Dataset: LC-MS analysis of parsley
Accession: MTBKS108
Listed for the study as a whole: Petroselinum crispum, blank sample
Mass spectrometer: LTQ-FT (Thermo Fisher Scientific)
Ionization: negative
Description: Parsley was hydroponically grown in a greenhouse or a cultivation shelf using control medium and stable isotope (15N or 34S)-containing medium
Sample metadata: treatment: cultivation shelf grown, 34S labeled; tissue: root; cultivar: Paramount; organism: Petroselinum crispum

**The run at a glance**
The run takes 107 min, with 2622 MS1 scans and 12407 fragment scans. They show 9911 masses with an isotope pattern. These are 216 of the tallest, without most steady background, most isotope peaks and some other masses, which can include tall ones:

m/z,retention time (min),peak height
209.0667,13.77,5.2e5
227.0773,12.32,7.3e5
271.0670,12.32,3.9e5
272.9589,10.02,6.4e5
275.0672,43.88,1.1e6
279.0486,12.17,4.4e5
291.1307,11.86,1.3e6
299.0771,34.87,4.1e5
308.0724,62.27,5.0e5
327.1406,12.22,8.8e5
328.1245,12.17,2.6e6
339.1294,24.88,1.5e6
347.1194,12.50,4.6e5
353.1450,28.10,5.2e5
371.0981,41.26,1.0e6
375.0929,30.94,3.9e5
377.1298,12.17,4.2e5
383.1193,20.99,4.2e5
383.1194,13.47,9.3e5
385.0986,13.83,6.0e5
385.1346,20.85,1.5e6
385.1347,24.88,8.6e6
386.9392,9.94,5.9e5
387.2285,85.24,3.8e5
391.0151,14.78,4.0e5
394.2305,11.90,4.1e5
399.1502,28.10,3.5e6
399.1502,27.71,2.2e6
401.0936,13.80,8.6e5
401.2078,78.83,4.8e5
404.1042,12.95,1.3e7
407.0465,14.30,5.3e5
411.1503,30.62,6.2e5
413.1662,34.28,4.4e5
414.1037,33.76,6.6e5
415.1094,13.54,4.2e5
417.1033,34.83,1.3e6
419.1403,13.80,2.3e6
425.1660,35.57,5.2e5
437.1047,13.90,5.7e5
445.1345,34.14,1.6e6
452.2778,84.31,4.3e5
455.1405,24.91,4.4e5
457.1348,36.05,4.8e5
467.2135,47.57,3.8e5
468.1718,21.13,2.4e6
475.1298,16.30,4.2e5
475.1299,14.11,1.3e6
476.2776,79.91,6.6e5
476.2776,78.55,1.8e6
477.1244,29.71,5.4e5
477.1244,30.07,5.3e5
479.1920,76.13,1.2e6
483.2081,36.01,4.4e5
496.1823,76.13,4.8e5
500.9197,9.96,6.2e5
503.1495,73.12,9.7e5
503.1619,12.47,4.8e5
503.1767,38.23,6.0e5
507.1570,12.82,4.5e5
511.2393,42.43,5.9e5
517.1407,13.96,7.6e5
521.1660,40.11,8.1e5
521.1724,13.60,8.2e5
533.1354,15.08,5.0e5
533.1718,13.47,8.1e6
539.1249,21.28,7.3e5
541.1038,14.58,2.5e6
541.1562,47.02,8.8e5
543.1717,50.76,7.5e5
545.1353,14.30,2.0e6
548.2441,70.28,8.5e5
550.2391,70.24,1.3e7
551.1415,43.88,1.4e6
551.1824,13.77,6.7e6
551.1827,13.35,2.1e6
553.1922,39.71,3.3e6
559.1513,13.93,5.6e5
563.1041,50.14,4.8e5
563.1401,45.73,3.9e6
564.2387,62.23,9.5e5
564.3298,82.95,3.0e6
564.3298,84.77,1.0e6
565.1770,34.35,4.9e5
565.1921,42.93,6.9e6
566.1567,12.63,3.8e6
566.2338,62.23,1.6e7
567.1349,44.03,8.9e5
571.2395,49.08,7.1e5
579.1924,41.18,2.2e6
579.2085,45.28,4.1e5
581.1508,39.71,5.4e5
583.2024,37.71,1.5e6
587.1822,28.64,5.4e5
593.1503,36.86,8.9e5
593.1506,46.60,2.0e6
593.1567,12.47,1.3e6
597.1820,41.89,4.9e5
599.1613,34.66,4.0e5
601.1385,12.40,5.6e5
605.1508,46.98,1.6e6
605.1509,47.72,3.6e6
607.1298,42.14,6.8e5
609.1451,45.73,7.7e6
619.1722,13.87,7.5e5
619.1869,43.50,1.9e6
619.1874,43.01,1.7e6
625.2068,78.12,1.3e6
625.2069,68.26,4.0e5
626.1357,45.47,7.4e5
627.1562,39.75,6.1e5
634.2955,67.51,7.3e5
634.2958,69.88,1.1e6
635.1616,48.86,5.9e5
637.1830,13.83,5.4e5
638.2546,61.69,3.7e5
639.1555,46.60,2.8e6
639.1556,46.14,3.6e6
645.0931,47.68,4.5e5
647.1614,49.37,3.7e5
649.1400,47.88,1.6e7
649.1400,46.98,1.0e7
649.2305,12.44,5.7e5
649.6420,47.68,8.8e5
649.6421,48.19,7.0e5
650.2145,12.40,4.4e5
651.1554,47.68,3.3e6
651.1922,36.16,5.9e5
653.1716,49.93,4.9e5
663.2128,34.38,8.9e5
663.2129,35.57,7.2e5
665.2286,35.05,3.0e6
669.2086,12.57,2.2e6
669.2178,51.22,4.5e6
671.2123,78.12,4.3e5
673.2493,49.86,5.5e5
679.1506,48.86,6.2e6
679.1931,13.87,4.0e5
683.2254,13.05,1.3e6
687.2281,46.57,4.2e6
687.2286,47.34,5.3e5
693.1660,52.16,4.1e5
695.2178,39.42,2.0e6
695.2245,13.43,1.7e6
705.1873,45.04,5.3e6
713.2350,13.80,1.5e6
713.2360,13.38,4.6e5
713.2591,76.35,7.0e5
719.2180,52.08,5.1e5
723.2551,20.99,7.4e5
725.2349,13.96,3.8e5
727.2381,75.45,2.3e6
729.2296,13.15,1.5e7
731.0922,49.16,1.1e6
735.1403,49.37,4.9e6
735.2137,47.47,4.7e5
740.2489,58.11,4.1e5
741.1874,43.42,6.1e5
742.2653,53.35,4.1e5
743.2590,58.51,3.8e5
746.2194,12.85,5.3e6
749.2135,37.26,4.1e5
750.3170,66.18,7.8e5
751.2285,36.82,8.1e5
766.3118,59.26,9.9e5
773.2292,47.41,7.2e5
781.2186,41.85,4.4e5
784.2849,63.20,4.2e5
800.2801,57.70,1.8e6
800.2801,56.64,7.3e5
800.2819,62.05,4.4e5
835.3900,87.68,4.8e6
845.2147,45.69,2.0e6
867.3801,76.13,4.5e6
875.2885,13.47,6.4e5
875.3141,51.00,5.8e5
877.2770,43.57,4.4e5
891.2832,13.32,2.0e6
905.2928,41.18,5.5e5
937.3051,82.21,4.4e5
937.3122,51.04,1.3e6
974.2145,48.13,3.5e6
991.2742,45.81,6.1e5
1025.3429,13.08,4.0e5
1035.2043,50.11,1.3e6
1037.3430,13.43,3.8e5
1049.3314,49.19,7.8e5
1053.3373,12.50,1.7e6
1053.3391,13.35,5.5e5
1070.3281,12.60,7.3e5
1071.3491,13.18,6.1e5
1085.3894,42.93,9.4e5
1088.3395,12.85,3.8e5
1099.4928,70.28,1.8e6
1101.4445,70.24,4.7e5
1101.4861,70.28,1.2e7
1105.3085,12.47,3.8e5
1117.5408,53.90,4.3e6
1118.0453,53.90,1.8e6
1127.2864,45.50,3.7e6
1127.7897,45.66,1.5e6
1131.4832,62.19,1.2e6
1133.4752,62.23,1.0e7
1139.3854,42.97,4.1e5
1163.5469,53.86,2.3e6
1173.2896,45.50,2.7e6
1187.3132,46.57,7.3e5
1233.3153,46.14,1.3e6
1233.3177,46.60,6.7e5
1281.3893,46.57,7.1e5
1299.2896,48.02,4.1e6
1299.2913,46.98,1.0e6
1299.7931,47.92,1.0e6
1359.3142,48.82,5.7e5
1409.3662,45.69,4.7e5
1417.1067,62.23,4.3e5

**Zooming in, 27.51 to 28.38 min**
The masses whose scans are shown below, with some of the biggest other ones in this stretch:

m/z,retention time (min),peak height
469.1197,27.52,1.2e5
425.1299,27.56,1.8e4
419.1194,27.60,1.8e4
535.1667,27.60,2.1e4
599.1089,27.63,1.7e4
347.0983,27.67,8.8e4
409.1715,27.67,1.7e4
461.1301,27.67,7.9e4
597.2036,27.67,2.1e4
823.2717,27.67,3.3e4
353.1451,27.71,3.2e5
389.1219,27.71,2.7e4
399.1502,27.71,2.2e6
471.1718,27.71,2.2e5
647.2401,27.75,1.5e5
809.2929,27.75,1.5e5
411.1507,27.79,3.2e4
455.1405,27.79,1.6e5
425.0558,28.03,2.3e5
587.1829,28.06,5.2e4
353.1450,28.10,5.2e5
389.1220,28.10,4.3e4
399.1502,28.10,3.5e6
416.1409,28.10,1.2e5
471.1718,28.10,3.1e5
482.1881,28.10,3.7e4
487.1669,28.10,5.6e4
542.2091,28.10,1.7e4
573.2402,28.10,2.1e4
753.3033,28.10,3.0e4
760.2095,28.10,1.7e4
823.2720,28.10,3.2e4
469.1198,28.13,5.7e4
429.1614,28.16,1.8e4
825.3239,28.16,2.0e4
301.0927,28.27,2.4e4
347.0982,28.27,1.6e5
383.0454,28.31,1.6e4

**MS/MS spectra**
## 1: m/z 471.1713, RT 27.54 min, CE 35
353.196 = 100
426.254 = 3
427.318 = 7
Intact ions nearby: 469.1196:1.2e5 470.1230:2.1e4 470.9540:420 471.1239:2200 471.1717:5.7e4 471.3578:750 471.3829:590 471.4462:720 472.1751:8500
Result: Tentative composition C18H31O14-. A better scan would help confirm this. Much of the strong signal is not assigned to this ion.

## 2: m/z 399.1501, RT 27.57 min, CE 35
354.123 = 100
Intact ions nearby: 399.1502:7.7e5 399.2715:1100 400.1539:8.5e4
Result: Tentative composition C15H27O12-. This ion alone may not settle the call. Much of the strong signal is not assigned to this ion.

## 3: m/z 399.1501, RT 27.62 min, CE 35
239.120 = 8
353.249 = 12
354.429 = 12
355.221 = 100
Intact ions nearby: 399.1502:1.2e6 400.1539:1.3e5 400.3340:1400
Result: Tentative composition C15H27O12-. This ion alone may not settle the call. Much of the strong signal is not assigned to this ion.

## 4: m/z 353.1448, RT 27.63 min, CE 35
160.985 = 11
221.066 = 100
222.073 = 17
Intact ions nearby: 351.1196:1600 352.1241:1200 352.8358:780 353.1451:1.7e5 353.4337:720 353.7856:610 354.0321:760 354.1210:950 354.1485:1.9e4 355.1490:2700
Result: Tentative composition C14H25O10-. A better scan would help confirm this. Confidence 0.90.

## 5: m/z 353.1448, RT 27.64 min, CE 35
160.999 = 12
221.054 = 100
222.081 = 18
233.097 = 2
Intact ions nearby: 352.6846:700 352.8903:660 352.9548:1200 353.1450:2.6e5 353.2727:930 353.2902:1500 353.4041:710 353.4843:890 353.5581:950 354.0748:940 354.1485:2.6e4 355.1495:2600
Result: Tentative composition C14H25O10-. This ion alone may not settle the call. Much of the strong signal is not assigned to this ion.

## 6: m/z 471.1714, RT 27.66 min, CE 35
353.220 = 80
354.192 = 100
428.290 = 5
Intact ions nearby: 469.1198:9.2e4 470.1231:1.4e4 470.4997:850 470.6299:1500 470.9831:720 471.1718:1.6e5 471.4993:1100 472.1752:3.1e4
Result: Tentative composition C18H31O14-. A better scan would help confirm this.

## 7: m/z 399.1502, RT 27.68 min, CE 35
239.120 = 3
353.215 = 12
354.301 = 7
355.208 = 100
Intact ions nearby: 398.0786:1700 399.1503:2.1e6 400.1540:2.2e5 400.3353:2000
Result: Composition C15H27O12-; not identified further. This ion alone may not settle the call. Much of the strong signal is not assigned to this ion.

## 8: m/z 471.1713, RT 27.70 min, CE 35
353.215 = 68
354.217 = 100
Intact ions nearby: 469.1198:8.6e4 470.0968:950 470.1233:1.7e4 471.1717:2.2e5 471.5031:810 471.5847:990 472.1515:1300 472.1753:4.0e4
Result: Tentative composition C18H31O14-. A better scan would help confirm this. Much of the strong signal is not assigned to this ion.

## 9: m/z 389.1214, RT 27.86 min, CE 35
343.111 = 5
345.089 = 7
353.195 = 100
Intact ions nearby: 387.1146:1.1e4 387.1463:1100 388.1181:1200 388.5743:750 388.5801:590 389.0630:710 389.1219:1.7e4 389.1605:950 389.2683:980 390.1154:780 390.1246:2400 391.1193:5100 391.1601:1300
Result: Tentative composition C14H26ClO10-. This ion alone may not settle the call. Much of the strong signal is not assigned to this ion.

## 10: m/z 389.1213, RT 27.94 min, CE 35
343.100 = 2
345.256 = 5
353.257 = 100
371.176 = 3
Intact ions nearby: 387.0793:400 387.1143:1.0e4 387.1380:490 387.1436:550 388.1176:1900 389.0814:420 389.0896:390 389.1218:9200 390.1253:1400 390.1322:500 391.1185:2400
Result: Tentative composition C14H26ClO10-. This ion alone may not settle the call. Much of the strong signal is not assigned to this ion.

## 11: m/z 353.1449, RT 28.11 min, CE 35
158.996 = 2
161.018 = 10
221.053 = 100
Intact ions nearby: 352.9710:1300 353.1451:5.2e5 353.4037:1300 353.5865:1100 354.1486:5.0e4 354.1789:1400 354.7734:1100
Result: Comes out with scan 10, and together they fit one molecule, C14H26O10, as [M+Cl]- there and [M-H]- here. The ion is then C14H25O10-.

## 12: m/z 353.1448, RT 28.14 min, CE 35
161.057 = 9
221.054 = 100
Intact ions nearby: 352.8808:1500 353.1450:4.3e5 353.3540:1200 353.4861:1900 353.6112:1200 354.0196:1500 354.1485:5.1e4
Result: Elutes with scan 10, and the two masses fit one molecule, C14H26O10, as [M+Cl]- there and [M-H]- here. That would make the ion C14H25O10-.

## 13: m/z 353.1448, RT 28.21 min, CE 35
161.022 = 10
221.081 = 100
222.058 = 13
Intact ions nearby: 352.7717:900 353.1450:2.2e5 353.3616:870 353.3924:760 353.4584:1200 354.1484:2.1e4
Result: This mass peaks at the same time as that of scan 10, and the two masses fit one molecule, C14H26O10, as [M+Cl]- there and [M-H]- here. [M-H]- of C14H26O10; a weak lead is CCCOC1OC(CO)C(O)C(O)C1OC1OCC(O)C(O)C1O or something close to it. A better scan would help confirm this. Confidence 0.67.
Candidates for C14H26O10 [M-H]-, with the chance of each:
- CCCOC1OC(CO)C(O)C(O)C1OC1OCC(O)C(O)C1O 24%
- CCCOC1OC(COC2OCC(O)C(O)C2O)C(O)C(O)C1O 3%
- none of these 73%

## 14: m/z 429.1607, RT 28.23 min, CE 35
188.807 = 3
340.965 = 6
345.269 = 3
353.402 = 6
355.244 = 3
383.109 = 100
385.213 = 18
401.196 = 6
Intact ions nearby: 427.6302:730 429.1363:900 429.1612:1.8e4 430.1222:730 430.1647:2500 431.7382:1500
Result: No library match. Formula candidates: C29H21N2O2-, score 0.20.

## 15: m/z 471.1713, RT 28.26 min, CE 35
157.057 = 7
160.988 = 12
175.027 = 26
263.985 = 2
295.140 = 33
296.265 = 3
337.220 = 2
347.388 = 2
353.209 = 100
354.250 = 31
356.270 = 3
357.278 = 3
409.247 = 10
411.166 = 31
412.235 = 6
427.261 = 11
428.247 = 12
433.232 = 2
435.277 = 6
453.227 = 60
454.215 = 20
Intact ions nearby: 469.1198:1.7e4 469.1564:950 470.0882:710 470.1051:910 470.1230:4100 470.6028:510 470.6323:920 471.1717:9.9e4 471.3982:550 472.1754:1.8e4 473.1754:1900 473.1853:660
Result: Tentative composition C18H31O14-. Much of the strong signal is not assigned to this ion.

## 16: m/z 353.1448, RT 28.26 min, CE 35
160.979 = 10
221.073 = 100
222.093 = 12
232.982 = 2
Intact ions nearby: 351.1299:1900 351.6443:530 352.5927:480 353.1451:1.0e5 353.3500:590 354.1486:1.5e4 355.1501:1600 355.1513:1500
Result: This mass peaks at the same time as that of scan 10, and together they fit one molecule, C14H26O10, as [M+Cl]- there and [M-H]- here. That would make the ion C14H25O10-.

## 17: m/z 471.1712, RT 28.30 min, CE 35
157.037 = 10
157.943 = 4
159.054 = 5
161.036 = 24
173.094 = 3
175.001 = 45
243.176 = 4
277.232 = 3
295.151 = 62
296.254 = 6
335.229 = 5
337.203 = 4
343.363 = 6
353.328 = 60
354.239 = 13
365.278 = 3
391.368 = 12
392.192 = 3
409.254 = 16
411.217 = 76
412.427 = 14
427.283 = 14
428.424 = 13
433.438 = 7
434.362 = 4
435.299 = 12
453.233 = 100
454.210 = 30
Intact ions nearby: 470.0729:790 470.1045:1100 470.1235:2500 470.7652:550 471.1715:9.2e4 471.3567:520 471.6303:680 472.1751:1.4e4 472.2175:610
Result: Tentative composition C18H31O14-. A better scan would help confirm this. Much of the strong signal is not assigned to this ion.

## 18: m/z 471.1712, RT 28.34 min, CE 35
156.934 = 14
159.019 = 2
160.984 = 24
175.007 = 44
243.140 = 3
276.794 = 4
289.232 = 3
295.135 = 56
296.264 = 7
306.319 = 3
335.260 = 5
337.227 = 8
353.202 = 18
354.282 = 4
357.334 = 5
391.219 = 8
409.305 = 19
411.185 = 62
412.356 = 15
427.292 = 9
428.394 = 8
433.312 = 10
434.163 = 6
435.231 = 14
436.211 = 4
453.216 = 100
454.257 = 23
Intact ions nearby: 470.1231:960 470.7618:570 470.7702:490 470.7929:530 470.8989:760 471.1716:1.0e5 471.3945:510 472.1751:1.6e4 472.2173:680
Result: Tentative composition C18H31O14-. A better scan would help confirm this. Much of the strong signal is not assigned to this ion.

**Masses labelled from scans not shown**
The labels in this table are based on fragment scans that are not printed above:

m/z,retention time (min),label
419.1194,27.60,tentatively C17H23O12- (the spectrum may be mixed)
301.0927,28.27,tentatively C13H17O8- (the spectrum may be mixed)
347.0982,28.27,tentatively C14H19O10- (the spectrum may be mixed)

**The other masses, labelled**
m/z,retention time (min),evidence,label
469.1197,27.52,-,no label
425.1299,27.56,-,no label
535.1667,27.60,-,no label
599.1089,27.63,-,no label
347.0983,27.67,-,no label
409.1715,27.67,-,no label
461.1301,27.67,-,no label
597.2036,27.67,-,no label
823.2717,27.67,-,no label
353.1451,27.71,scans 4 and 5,tentatively C14H25O10-
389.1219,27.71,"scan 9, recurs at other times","tentatively C14H26ClO10- (the spectrum may be mixed) (perhaps background, or a peak's tail)"
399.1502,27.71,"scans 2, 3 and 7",tentatively C15H27O12- (the spectrum may be mixed)
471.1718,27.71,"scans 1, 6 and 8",tentatively C18H31O14- (the spectrum may be mixed)
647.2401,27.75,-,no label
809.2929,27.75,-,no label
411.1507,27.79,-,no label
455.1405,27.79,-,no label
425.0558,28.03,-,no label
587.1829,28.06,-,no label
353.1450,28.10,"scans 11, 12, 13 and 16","tentatively CCCOC1OC(CO)C(O)C(O)C1OC1OCC(O)C(O)C1O or an isomer, C14H26O10 [M-H]-"
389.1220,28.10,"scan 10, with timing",probably [M+Cl]- of the molecule that gives 353.1450 (tentatively CCCOC1OC(CO)C(O)C(O)C1OC1OCC(O)C(O)C1O or an isomer)
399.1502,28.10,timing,probably [M+HCOO]- of the molecule that gives 353.1450 (tentatively CCCOC1OC(CO)C(O)C(O)C1OC1OCC(O)C(O)C1O or an isomer)
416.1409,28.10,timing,probably [M+NO3]- of the molecule that gives 353.1450 (tentatively CCCOC1OC(CO)C(O)C(O)C1OC1OCC(O)C(O)C1O or an isomer)
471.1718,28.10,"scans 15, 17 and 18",tentatively C18H31O14- (the spectrum may be mixed)
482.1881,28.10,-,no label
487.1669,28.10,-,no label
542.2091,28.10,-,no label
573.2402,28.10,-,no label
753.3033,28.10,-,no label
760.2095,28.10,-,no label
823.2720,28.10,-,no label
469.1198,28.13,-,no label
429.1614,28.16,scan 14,no label
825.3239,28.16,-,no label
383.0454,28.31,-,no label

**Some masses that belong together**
- At 28.10 min, 4 masses probably come from one molecule, tentatively CCCOC1OC(CO)C(O)C(O)C1OC1OCC(O)C(O)C1O or an isomer (C14H26O10): 353.1450 [M-H]-, 399.1502 [M+HCOO]-, 389.1220 [M+Cl]- and 416.1409 [M+NO3]-.